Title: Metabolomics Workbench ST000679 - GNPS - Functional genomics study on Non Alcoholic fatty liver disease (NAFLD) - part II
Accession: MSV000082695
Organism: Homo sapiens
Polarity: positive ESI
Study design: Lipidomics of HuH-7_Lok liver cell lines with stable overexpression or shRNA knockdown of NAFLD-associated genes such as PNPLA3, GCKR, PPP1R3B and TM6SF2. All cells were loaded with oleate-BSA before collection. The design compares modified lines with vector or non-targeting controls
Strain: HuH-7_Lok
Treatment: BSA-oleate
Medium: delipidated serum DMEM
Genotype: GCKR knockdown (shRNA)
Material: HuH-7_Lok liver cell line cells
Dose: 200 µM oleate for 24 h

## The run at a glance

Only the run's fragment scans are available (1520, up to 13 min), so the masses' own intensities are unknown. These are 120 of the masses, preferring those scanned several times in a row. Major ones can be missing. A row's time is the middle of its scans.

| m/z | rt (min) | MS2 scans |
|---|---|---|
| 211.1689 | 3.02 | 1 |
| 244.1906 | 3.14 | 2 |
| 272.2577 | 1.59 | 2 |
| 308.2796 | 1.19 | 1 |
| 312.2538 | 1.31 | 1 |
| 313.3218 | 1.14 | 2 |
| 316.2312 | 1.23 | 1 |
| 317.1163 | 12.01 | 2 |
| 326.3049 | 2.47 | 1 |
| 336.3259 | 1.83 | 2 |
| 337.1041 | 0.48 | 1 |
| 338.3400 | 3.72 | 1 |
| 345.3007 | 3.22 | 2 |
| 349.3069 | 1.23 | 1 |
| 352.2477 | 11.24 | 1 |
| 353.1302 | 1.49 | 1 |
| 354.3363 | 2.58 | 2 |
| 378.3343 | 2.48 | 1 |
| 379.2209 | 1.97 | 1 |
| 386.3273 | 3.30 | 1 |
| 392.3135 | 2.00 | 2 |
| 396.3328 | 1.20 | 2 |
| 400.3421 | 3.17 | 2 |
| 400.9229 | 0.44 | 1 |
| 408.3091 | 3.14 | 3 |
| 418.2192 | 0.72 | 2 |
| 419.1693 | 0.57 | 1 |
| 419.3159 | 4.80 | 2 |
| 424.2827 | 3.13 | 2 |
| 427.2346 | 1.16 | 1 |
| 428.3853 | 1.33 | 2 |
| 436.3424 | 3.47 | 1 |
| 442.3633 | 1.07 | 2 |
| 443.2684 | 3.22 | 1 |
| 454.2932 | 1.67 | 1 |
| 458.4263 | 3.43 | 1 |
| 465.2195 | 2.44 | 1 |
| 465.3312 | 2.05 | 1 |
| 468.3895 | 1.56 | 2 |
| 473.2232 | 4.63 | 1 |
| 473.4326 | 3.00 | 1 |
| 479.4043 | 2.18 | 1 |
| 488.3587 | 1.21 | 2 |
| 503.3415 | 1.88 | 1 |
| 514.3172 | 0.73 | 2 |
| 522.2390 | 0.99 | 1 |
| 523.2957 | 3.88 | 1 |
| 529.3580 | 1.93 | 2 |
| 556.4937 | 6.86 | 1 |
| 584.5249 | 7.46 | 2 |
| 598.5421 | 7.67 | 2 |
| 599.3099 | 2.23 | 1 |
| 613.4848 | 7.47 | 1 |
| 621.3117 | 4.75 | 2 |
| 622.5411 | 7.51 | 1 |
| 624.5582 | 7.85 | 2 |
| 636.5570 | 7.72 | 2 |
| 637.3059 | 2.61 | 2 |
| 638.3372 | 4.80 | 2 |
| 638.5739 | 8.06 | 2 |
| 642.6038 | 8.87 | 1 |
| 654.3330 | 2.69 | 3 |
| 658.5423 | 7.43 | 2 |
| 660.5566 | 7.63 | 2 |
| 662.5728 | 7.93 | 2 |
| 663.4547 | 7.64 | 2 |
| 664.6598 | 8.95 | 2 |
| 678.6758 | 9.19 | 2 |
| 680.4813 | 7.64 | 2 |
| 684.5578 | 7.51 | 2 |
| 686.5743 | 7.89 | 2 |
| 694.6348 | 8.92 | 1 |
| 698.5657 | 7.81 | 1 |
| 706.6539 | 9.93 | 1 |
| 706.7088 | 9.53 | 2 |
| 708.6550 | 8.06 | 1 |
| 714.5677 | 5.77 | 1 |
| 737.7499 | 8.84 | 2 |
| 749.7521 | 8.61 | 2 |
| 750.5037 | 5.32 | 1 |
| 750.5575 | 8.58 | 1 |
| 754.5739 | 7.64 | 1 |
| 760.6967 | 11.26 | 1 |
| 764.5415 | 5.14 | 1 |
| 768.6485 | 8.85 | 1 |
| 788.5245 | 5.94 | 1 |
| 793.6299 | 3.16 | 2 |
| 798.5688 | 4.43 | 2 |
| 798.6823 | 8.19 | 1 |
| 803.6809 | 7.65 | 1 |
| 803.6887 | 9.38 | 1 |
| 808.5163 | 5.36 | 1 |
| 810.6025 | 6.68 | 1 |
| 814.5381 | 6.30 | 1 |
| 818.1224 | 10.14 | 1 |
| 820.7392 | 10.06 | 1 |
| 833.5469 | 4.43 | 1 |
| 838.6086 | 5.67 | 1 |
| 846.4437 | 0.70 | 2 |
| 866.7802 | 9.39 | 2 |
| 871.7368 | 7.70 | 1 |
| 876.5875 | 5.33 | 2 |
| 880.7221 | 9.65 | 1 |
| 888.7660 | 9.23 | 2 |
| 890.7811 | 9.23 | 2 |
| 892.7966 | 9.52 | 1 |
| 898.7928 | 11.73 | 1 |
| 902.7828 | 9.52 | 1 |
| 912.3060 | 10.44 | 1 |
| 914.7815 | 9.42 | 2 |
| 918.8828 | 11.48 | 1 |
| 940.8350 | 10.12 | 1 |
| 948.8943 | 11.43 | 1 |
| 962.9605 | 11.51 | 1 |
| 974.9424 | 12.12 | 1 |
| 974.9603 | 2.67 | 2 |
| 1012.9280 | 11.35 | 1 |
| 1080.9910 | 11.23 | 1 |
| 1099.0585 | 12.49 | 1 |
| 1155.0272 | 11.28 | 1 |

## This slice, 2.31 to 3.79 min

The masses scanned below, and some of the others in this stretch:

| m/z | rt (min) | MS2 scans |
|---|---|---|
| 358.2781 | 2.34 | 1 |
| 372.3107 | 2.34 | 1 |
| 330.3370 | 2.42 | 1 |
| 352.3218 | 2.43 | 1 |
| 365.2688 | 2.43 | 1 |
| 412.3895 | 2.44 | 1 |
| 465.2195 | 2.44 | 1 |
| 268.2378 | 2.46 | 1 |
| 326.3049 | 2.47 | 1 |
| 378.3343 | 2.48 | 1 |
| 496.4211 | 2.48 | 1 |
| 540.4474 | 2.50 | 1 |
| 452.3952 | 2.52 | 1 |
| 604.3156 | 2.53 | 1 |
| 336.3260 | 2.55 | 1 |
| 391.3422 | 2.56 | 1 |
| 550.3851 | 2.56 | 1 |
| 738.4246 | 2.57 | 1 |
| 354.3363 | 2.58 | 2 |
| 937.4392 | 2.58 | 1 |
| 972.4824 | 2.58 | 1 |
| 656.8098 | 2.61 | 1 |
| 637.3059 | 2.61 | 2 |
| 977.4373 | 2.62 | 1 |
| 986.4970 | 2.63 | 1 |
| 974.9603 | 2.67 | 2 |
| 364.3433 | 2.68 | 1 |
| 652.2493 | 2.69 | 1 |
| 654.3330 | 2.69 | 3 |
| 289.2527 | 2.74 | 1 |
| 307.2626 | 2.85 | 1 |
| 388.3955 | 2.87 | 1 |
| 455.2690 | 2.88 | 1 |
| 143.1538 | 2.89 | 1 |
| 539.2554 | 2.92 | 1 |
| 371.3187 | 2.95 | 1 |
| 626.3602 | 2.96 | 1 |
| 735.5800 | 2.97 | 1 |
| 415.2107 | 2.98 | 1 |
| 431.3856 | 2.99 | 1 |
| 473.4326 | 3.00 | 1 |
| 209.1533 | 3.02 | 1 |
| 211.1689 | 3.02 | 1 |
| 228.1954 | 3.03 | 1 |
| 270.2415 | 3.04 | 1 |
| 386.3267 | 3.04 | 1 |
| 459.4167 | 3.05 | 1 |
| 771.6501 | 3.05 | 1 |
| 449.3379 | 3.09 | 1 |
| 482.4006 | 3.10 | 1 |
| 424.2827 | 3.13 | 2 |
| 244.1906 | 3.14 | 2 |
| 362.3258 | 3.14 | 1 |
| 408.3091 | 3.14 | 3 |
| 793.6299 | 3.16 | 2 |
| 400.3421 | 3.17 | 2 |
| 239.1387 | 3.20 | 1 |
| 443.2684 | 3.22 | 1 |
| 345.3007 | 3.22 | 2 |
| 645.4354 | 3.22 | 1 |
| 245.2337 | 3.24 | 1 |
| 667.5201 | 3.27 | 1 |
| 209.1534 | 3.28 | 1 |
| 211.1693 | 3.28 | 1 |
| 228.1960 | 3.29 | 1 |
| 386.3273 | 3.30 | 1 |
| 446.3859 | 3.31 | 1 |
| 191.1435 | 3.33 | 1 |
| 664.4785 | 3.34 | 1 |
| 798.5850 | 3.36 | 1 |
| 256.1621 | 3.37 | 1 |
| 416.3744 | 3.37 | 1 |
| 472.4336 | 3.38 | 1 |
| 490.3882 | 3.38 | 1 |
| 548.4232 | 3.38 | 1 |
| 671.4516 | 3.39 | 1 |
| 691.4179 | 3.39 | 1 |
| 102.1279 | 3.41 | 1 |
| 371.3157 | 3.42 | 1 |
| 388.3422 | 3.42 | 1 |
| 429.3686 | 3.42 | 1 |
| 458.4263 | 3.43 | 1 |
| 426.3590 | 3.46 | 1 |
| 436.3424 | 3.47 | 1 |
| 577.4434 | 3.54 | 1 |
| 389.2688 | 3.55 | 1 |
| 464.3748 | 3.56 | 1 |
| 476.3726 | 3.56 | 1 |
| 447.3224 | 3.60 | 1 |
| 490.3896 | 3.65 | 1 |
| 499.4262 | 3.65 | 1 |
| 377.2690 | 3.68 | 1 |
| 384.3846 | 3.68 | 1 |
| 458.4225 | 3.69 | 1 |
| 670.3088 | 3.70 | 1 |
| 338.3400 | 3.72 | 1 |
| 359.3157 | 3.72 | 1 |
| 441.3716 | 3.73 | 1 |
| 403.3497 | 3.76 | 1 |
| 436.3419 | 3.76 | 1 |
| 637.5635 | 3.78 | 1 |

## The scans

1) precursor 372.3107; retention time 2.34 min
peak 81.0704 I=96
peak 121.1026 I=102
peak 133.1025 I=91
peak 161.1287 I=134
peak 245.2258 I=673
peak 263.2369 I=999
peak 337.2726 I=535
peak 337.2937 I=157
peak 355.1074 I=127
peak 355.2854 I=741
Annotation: [M+NH4]+ of MG 18:2, C21H38O4.
Peak assignments:
  355.2854 = C21H39O4+ (loss of NH3)
  337.2726 = C21H37O3+ (loss of H2O + NH3)
  263.2369 = C18H31O+
  245.2258 = C18H29+
  81.0704 = C6H9+

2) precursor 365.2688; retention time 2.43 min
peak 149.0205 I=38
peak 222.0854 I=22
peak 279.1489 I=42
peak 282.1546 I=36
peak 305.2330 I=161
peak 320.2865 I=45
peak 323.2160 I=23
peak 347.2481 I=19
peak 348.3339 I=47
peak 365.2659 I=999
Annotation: Best ion formula, uncertain: C20H38NaO4+. Another ion of the same compound would help confirm this.

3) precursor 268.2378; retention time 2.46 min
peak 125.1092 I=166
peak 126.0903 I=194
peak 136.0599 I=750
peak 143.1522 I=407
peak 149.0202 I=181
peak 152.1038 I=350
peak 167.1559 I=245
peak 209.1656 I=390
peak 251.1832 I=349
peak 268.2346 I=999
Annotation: Not annotated.

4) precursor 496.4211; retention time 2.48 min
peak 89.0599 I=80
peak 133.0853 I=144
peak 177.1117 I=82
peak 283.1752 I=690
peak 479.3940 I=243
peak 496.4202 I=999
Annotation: Likely formula C26H54O7 ([M+NH4]+, ion C26H58NO7+). Class: Organooxygen compounds.
Peak assignments:
  496.4202 = C26H58NO7+ (precursor)
  479.3940 = C26H55O7+ (loss of NH3)
  283.1752 = C12H27O7+

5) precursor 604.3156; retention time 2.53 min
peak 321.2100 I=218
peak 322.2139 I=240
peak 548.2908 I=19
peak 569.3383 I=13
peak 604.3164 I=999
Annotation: Ranked ion formulas (unconfirmed): C29H50NO10S+, score 0.18.

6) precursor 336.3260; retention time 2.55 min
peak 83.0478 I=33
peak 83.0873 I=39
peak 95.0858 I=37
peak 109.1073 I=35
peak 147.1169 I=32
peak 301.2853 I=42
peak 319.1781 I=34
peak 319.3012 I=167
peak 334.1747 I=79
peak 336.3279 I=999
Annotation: Best ion formula, uncertain: C22H42NO+.

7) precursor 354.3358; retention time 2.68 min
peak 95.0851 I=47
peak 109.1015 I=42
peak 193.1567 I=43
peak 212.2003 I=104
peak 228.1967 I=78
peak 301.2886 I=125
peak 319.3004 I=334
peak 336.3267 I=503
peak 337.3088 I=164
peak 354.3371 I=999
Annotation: The ion is C22H44NO2+.
Peak assignments:
  354.3371 = C22H44NO2+ (precursor)
  337.3088 = C22H41O2+ (loss of NH3)
  336.3267 = C22H42NO+ (loss of H2O)
  319.3004 = C22H39O+ (loss of H2O + NH3)
  301.2886 = C22H37+ (loss of 2 H2O + NH3)
  228.1967 = C13H26NO2+
  212.2003 = C13H26NO+
  109.1015 = C8H13+
  95.0851 = C7H11+

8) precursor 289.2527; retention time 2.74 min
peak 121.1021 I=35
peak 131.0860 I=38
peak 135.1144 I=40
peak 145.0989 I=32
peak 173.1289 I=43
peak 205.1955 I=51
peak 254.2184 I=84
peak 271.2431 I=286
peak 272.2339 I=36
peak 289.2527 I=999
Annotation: The ion is C20H33O+.
Peak assignments:
  289.2527 = C20H33O+ (precursor)
  271.2431 = C20H31+ (loss of H2O)
  205.1955 = C15H25+ (loss of C5H8O)
  131.0860 = C10H11+
  121.1021 = C9H13+

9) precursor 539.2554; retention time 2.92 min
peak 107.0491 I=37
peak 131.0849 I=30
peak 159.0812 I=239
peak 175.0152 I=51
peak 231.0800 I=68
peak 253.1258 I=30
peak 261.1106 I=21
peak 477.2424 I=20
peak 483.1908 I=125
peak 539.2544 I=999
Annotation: Neutral losses: C4H8 to 483.1908. Low-mass fragments fit 131.0849 C10H11+. Ranked ion formulas (unconfirmed): C23H44N2O8PS+, score 0.09.

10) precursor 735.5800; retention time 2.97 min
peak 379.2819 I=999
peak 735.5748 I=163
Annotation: Best ion formula, uncertain: C42H80NaO8+. A better scan would help confirm this.
Peak assignments:
  735.5748 = C42H80NaO8+ (precursor)
  379.2819 = C21H40NaO4+

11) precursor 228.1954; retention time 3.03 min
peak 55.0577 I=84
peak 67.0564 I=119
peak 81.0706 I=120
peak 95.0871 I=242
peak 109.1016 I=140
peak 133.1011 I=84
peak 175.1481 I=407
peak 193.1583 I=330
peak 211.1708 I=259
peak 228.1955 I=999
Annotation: The ion is C13H26NO2+. Class: Fatty Acyls.
Peak assignments:
  228.1955 = C13H26NO2+ (precursor)
  193.1583 = C13H21O+ (loss of H2O + NH3)
  175.1481 = C13H19+ (loss of 2 H2O + NH3)
  133.1011 = C10H13+
  109.1016 = C8H13+
  81.0706 = C6H9+

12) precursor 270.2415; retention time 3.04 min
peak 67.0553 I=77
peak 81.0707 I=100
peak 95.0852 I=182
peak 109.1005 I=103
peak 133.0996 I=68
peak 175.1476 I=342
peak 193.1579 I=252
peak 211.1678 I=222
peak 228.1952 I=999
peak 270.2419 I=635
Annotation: The ion is C16H32NO2+.
Peak assignments:
  270.2419 = C16H32NO2+ (precursor)
  228.1952 = C13H26NO2+ (loss of C3H6)
  193.1579 = C13H21O+
  175.1476 = C13H19+
  109.1005 = C8H13+
  95.0852 = C7H11+
  81.0707 = C6H9+

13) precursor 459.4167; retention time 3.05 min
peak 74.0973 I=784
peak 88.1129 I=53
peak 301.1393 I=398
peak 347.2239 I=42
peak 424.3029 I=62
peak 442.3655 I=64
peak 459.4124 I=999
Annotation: Low-mass fragments fit 88.1129 C5H14N+, 74.0973 C4H12N+.

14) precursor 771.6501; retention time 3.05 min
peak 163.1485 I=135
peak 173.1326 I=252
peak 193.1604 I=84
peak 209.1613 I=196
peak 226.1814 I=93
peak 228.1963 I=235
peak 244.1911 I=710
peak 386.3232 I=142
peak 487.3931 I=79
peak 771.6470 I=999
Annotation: Low-mass fragments fit 173.1326 C13H17+, 163.1485 C12H19+.

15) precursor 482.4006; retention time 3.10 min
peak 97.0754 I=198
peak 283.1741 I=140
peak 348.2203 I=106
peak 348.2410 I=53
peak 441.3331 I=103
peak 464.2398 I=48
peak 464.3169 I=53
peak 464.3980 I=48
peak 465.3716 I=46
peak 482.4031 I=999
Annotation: Low-mass fragments fit 97.0754 C5H9N2+.

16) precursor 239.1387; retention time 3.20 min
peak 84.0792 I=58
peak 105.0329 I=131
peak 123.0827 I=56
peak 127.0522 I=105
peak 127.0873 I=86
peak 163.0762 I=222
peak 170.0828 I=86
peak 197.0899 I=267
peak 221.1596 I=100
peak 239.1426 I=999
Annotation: Low-mass fragments fit 127.0873 C6H11N2O+.

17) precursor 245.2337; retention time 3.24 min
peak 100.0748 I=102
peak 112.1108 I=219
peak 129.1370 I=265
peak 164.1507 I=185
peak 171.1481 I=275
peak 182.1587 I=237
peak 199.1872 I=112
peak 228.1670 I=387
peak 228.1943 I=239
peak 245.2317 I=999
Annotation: No annotation.

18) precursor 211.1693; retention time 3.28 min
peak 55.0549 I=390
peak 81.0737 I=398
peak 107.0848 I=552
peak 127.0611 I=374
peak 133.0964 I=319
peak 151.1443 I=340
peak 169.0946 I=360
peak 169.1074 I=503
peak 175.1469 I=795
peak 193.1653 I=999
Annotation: Neutral losses: 2 H2O to 175.1469. Low-mass fragments fit 107.0848 C8H11+, 55.0549 C4H7+.

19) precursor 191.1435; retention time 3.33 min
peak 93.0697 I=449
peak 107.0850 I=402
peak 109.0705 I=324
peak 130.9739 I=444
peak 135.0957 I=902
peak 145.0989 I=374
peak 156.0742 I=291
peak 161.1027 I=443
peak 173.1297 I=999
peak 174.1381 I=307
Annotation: Low-mass fragments fit 107.0850 C8H11+, 93.0697 C7H9+.

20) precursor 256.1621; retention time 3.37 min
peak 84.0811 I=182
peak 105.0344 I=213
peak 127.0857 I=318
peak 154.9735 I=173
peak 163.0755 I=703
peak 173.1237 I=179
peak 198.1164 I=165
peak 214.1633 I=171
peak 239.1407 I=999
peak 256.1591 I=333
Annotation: Low-mass fragments fit 84.0811 C5H10N+. Possible markers: 84.0811 (lysine or pipecolate immonium).

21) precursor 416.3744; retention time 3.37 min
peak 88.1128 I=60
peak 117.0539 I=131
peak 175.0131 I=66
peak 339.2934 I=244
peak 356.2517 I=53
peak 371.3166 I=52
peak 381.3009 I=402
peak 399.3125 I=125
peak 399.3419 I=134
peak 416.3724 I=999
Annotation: Best ion formula, uncertain: C24H50NO4+. A better scan would help confirm this.

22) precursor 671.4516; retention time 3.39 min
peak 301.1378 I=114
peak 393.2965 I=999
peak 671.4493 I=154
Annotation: Best ion formula, uncertain: C38H64NaO8+.
Peak assignments:
  671.4493 = C38H64NaO8+ (precursor)
  393.2965 = C22H42NaO4+

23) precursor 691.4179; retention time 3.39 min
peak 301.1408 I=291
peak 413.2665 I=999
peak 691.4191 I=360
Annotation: Best ion formula, uncertain: C40H60NaO8+.
Peak assignments:
  691.4191 = C40H60NaO8+ (precursor)
  413.2665 = C24H38NaO4+
  301.1408 = C16H22NaO4+

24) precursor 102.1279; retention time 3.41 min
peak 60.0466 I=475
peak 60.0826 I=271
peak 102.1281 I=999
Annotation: Best ion formula, uncertain: C6H16N+.

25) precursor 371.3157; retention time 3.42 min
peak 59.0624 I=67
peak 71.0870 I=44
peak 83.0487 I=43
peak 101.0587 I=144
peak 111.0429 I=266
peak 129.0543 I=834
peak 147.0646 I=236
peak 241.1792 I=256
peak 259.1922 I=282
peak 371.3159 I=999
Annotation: The ion is C22H43O4+. A better scan would help confirm this.
Peak assignments:
  371.3159 = C22H43O4+ (precursor)
  241.1792 = C14H25O3+
  147.0646 = C6H11O4+
  129.0543 = C6H9O3+
  83.0487 = C5H7O+

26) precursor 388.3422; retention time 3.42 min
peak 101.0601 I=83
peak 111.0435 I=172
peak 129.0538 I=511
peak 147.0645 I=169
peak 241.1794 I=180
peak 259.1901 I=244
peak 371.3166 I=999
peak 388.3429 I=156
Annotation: [M+NH4]+ of C22H42O4, probably Di(2-ethylhexyl) adipate, CCCCC(CC)COC(=O)CCCCC(=O)OCC(CC)CCCC. Class: Fatty Acyls.
Structure candidates for C22H42O4 [M+NH4]+, most likely first:
  Di(2-ethylhexyl) adipate, CCCCC(CC)COC(=O)CCCCC(=O)OCC(CC)CCCC 85%
  Dioctyl adipate, CCCCCCCCOC(=O)CCCCC(=O)OCCCCCCCC 7%
  none of these 8%
Peak assignments:
  388.3429 = C22H46NO4+ (precursor)
  371.3166 = C22H43O4+ (loss of NH3)
  259.1901 = C14H27O4+ (piece *OC(=O)CCCCC(=O)OCC(CC)CCCC)
  147.0645 = C6H11O4+
  129.0538 = C6H9O3+
  111.0435 = C6H7O2+
  101.0601 = C5H9O2+

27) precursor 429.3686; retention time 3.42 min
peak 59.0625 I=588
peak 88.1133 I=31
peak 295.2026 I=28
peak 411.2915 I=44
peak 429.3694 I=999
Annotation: Best ion formula, uncertain: C24H49N2O4+. Another ion of the same compound would help confirm this.

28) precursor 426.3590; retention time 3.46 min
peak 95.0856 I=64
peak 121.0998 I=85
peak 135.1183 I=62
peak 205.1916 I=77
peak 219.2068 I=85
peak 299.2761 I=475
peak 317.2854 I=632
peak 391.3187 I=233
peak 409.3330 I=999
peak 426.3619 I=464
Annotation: Neutral losses: NH3 to 409.3330. Low-mass fragments fit 95.0856 C7H11+.

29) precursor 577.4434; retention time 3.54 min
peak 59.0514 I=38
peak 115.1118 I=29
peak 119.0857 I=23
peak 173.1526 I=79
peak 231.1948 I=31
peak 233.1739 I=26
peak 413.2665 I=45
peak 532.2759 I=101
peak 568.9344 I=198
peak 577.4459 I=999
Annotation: Low-mass fragments fit 119.0857 C9H11+, 115.1118 C7H15O+.

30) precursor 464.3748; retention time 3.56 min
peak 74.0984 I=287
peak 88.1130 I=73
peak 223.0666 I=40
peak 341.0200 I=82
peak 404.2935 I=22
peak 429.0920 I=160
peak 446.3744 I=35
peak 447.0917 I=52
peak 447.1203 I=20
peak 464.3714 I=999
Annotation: Reads as siloxane background ion.

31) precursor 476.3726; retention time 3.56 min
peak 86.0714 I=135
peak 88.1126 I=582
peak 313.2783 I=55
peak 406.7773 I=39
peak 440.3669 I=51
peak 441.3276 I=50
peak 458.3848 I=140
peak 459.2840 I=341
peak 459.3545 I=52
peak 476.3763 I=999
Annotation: Best ion formula, uncertain: C29H50NO4+. This spectrum alone may not be enough to confirm it.

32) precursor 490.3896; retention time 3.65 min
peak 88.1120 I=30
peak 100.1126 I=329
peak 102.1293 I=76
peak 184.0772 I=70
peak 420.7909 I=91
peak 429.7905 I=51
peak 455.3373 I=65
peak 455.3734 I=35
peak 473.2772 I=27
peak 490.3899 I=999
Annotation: Best ion formula, uncertain: C30H52NO4+.

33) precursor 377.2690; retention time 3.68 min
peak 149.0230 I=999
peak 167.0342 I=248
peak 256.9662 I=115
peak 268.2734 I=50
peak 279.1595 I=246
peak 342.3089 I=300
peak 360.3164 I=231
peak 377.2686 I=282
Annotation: Likely formula C23H36O4 ([M+H]+, ion C23H37O4+). Class: Benzene and substituted derivatives.
Structure candidates for C23H36O4 [M+H]+, most likely first:
  2-O-heptan-2-yl 1-O-octyl benzene-1,2-dicarboxylate, CCCCCCCCOC(=O)c1ccccc1C(=O)OC(C)CCCCC 21%
  CCCCCCCCOC(=O)c1ccccc1C(=O)OC(C)CCC(C)C 10%
  CCCCCCCCOC(=O)c1ccccc1C(=O)OC(C(C)C)C(C)C 5%
  2-pentadecoxycarbonylbenzoic acid, CCCCCCCCCCCCCCCOC(=O)c1ccccc1C(=O)O 5%
  none of these 59%
Peak assignments:
  377.2686 = C23H37O4+ (precursor)
  279.1595 = C16H23O4+ (loss of C7H14)
  167.0342 = C8H7O4+
  149.0230 = C8H5O3+

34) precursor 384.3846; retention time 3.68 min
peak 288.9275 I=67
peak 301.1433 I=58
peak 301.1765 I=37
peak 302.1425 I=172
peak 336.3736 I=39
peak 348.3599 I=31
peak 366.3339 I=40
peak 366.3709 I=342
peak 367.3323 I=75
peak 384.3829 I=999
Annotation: Best ion formula, uncertain: C24H50NO2+.

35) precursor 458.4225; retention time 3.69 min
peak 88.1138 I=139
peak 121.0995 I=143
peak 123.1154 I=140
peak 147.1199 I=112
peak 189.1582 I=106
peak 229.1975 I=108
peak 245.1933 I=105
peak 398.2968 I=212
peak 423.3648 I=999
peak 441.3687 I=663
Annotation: Unknown.

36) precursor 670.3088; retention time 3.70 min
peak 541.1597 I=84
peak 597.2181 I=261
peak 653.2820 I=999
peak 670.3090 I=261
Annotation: Neutral losses: NH3 to 653.2820. Ranked ion formulas (unconfirmed): C36H43F3N3O6+, score 0.11.

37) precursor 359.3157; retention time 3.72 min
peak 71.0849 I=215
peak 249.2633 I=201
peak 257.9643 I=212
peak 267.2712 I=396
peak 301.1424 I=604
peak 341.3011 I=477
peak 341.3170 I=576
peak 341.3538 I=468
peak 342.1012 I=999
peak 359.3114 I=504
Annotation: Best ion formula, uncertain: C21H43O4+.

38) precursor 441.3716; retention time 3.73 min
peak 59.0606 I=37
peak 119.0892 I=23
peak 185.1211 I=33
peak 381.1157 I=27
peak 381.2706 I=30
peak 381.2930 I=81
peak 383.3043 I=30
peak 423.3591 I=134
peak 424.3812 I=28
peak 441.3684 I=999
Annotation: Low-mass fragments fit 59.0606 C2H7N2+.

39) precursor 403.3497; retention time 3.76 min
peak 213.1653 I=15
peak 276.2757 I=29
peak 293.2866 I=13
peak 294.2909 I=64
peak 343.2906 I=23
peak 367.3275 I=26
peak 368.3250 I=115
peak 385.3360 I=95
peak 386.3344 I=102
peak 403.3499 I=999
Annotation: Neutral losses: 2 H2O to 367.3275.

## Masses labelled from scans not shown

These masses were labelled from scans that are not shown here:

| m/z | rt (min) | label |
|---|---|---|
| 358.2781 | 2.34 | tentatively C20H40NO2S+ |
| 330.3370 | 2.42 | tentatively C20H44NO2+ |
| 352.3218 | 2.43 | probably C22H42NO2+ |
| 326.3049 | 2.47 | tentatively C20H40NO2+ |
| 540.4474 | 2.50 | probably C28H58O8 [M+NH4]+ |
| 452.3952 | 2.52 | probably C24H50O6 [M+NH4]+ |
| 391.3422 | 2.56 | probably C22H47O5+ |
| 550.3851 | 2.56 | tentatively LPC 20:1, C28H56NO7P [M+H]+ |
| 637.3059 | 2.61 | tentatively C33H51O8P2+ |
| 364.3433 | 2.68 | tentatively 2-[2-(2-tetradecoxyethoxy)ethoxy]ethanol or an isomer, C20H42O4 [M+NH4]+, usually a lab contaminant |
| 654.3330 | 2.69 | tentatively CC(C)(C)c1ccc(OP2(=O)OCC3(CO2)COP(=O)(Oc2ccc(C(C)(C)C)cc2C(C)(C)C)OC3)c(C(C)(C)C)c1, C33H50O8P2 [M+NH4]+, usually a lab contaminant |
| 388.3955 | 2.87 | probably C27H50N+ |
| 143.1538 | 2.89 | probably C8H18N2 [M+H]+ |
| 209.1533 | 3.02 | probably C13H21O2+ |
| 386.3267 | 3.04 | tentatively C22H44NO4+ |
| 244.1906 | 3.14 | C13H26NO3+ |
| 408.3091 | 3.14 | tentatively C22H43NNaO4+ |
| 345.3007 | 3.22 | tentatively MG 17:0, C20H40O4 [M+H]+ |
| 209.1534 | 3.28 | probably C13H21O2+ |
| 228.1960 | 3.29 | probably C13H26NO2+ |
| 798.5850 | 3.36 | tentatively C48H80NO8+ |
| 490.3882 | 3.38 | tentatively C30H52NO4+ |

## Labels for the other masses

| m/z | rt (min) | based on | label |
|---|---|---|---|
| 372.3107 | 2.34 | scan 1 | MG 18:2, C21H38O4 [M+NH4]+ |
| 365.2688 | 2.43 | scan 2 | tentatively C20H38NaO4+ |
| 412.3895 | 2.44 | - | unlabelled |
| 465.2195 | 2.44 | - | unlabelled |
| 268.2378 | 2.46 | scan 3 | unlabelled |
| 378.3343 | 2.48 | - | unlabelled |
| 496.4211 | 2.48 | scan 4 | probably C26H54O7 [M+NH4]+ |
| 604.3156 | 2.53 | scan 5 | unlabelled |
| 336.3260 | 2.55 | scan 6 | tentatively C22H42NO+ |
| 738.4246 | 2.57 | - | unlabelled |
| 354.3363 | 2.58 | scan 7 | C22H44NO2+ |
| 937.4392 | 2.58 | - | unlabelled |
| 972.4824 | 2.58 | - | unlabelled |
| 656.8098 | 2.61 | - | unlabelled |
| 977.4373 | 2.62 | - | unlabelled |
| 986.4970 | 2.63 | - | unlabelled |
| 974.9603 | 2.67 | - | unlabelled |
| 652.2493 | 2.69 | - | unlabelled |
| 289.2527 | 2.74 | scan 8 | C20H33O+ |
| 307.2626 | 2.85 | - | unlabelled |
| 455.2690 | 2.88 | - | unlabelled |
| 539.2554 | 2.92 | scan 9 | unlabelled |
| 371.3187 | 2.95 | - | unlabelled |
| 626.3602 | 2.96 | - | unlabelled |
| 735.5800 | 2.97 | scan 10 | tentatively C42H80NaO8+ |
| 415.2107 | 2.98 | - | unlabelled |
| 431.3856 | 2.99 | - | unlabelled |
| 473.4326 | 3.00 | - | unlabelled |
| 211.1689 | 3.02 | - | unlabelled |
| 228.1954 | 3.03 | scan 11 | C13H26NO2+ |
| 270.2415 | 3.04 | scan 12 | C16H32NO2+ |
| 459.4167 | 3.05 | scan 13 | unlabelled |
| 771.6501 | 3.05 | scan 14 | unlabelled |
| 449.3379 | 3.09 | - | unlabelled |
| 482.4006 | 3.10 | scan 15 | unlabelled |
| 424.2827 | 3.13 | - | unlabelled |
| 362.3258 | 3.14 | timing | probably [M+NH4]+ of the molecule that gives 345.3007 (tentatively MG 17:0) |
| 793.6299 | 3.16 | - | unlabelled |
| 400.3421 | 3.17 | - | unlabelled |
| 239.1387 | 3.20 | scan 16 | unlabelled |
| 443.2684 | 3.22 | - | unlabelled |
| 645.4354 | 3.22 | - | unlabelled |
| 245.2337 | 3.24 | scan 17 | unlabelled |
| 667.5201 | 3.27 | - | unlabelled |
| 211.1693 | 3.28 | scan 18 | unlabelled |
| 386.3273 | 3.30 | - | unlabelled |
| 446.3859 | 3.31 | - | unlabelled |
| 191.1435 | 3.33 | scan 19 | unlabelled |
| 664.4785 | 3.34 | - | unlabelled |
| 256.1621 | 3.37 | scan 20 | unlabelled |
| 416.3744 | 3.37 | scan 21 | tentatively C24H50NO4+ |
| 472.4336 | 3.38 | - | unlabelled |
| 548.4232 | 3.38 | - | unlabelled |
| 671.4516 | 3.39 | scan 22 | tentatively C38H64NaO8+ |
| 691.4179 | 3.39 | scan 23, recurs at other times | tentatively C40H60NaO8+ (perhaps background, or a peak's tail) |
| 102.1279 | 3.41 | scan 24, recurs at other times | tentatively C6H16N+ (perhaps background, or a peak's tail) |
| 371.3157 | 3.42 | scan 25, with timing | probably [M+H]+ of the molecule that gives 388.3422 (likely Di(2-ethylhexyl) adipate), usually a lab contaminant |
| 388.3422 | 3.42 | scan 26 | likely Di(2-ethylhexyl) adipate, C22H42O4 [M+NH4]+, usually a lab contaminant |
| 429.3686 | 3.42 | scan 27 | tentatively C24H49N2O4+ |
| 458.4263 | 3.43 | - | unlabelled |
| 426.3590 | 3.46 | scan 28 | unlabelled |
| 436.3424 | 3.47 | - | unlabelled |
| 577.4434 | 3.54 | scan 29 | unlabelled |
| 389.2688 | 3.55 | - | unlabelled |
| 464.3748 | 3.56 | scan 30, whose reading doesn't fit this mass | unlabelled |
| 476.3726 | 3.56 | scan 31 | tentatively C29H50NO4+ |
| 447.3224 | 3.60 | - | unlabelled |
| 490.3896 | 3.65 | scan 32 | tentatively C30H52NO4+ |
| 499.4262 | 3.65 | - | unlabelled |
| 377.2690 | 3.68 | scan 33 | probably C23H36O4 [M+H]+ |
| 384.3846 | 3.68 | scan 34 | tentatively C24H50NO2+ |
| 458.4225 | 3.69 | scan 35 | unlabelled |
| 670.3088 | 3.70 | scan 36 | unlabelled |
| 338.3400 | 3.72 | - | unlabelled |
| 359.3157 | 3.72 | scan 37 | tentatively C21H43O4+ |
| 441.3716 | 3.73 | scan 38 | unlabelled |
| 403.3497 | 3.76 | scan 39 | unlabelled |
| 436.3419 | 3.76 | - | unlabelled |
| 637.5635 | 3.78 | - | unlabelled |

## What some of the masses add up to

- At 3.22 min, 2 masses probably come from one molecule, tentatively MG 17:0 (C20H40O4): 345.3007 [M+H]+ and 362.3258 [M+NH4]+.
- At 3.42 min, 2 masses probably come from one molecule, likely Di(2-ethylhexyl) adipate (C22H42O4), usually a lab contaminant: 388.3422 [M+NH4]+ and 371.3157 [M+H]+.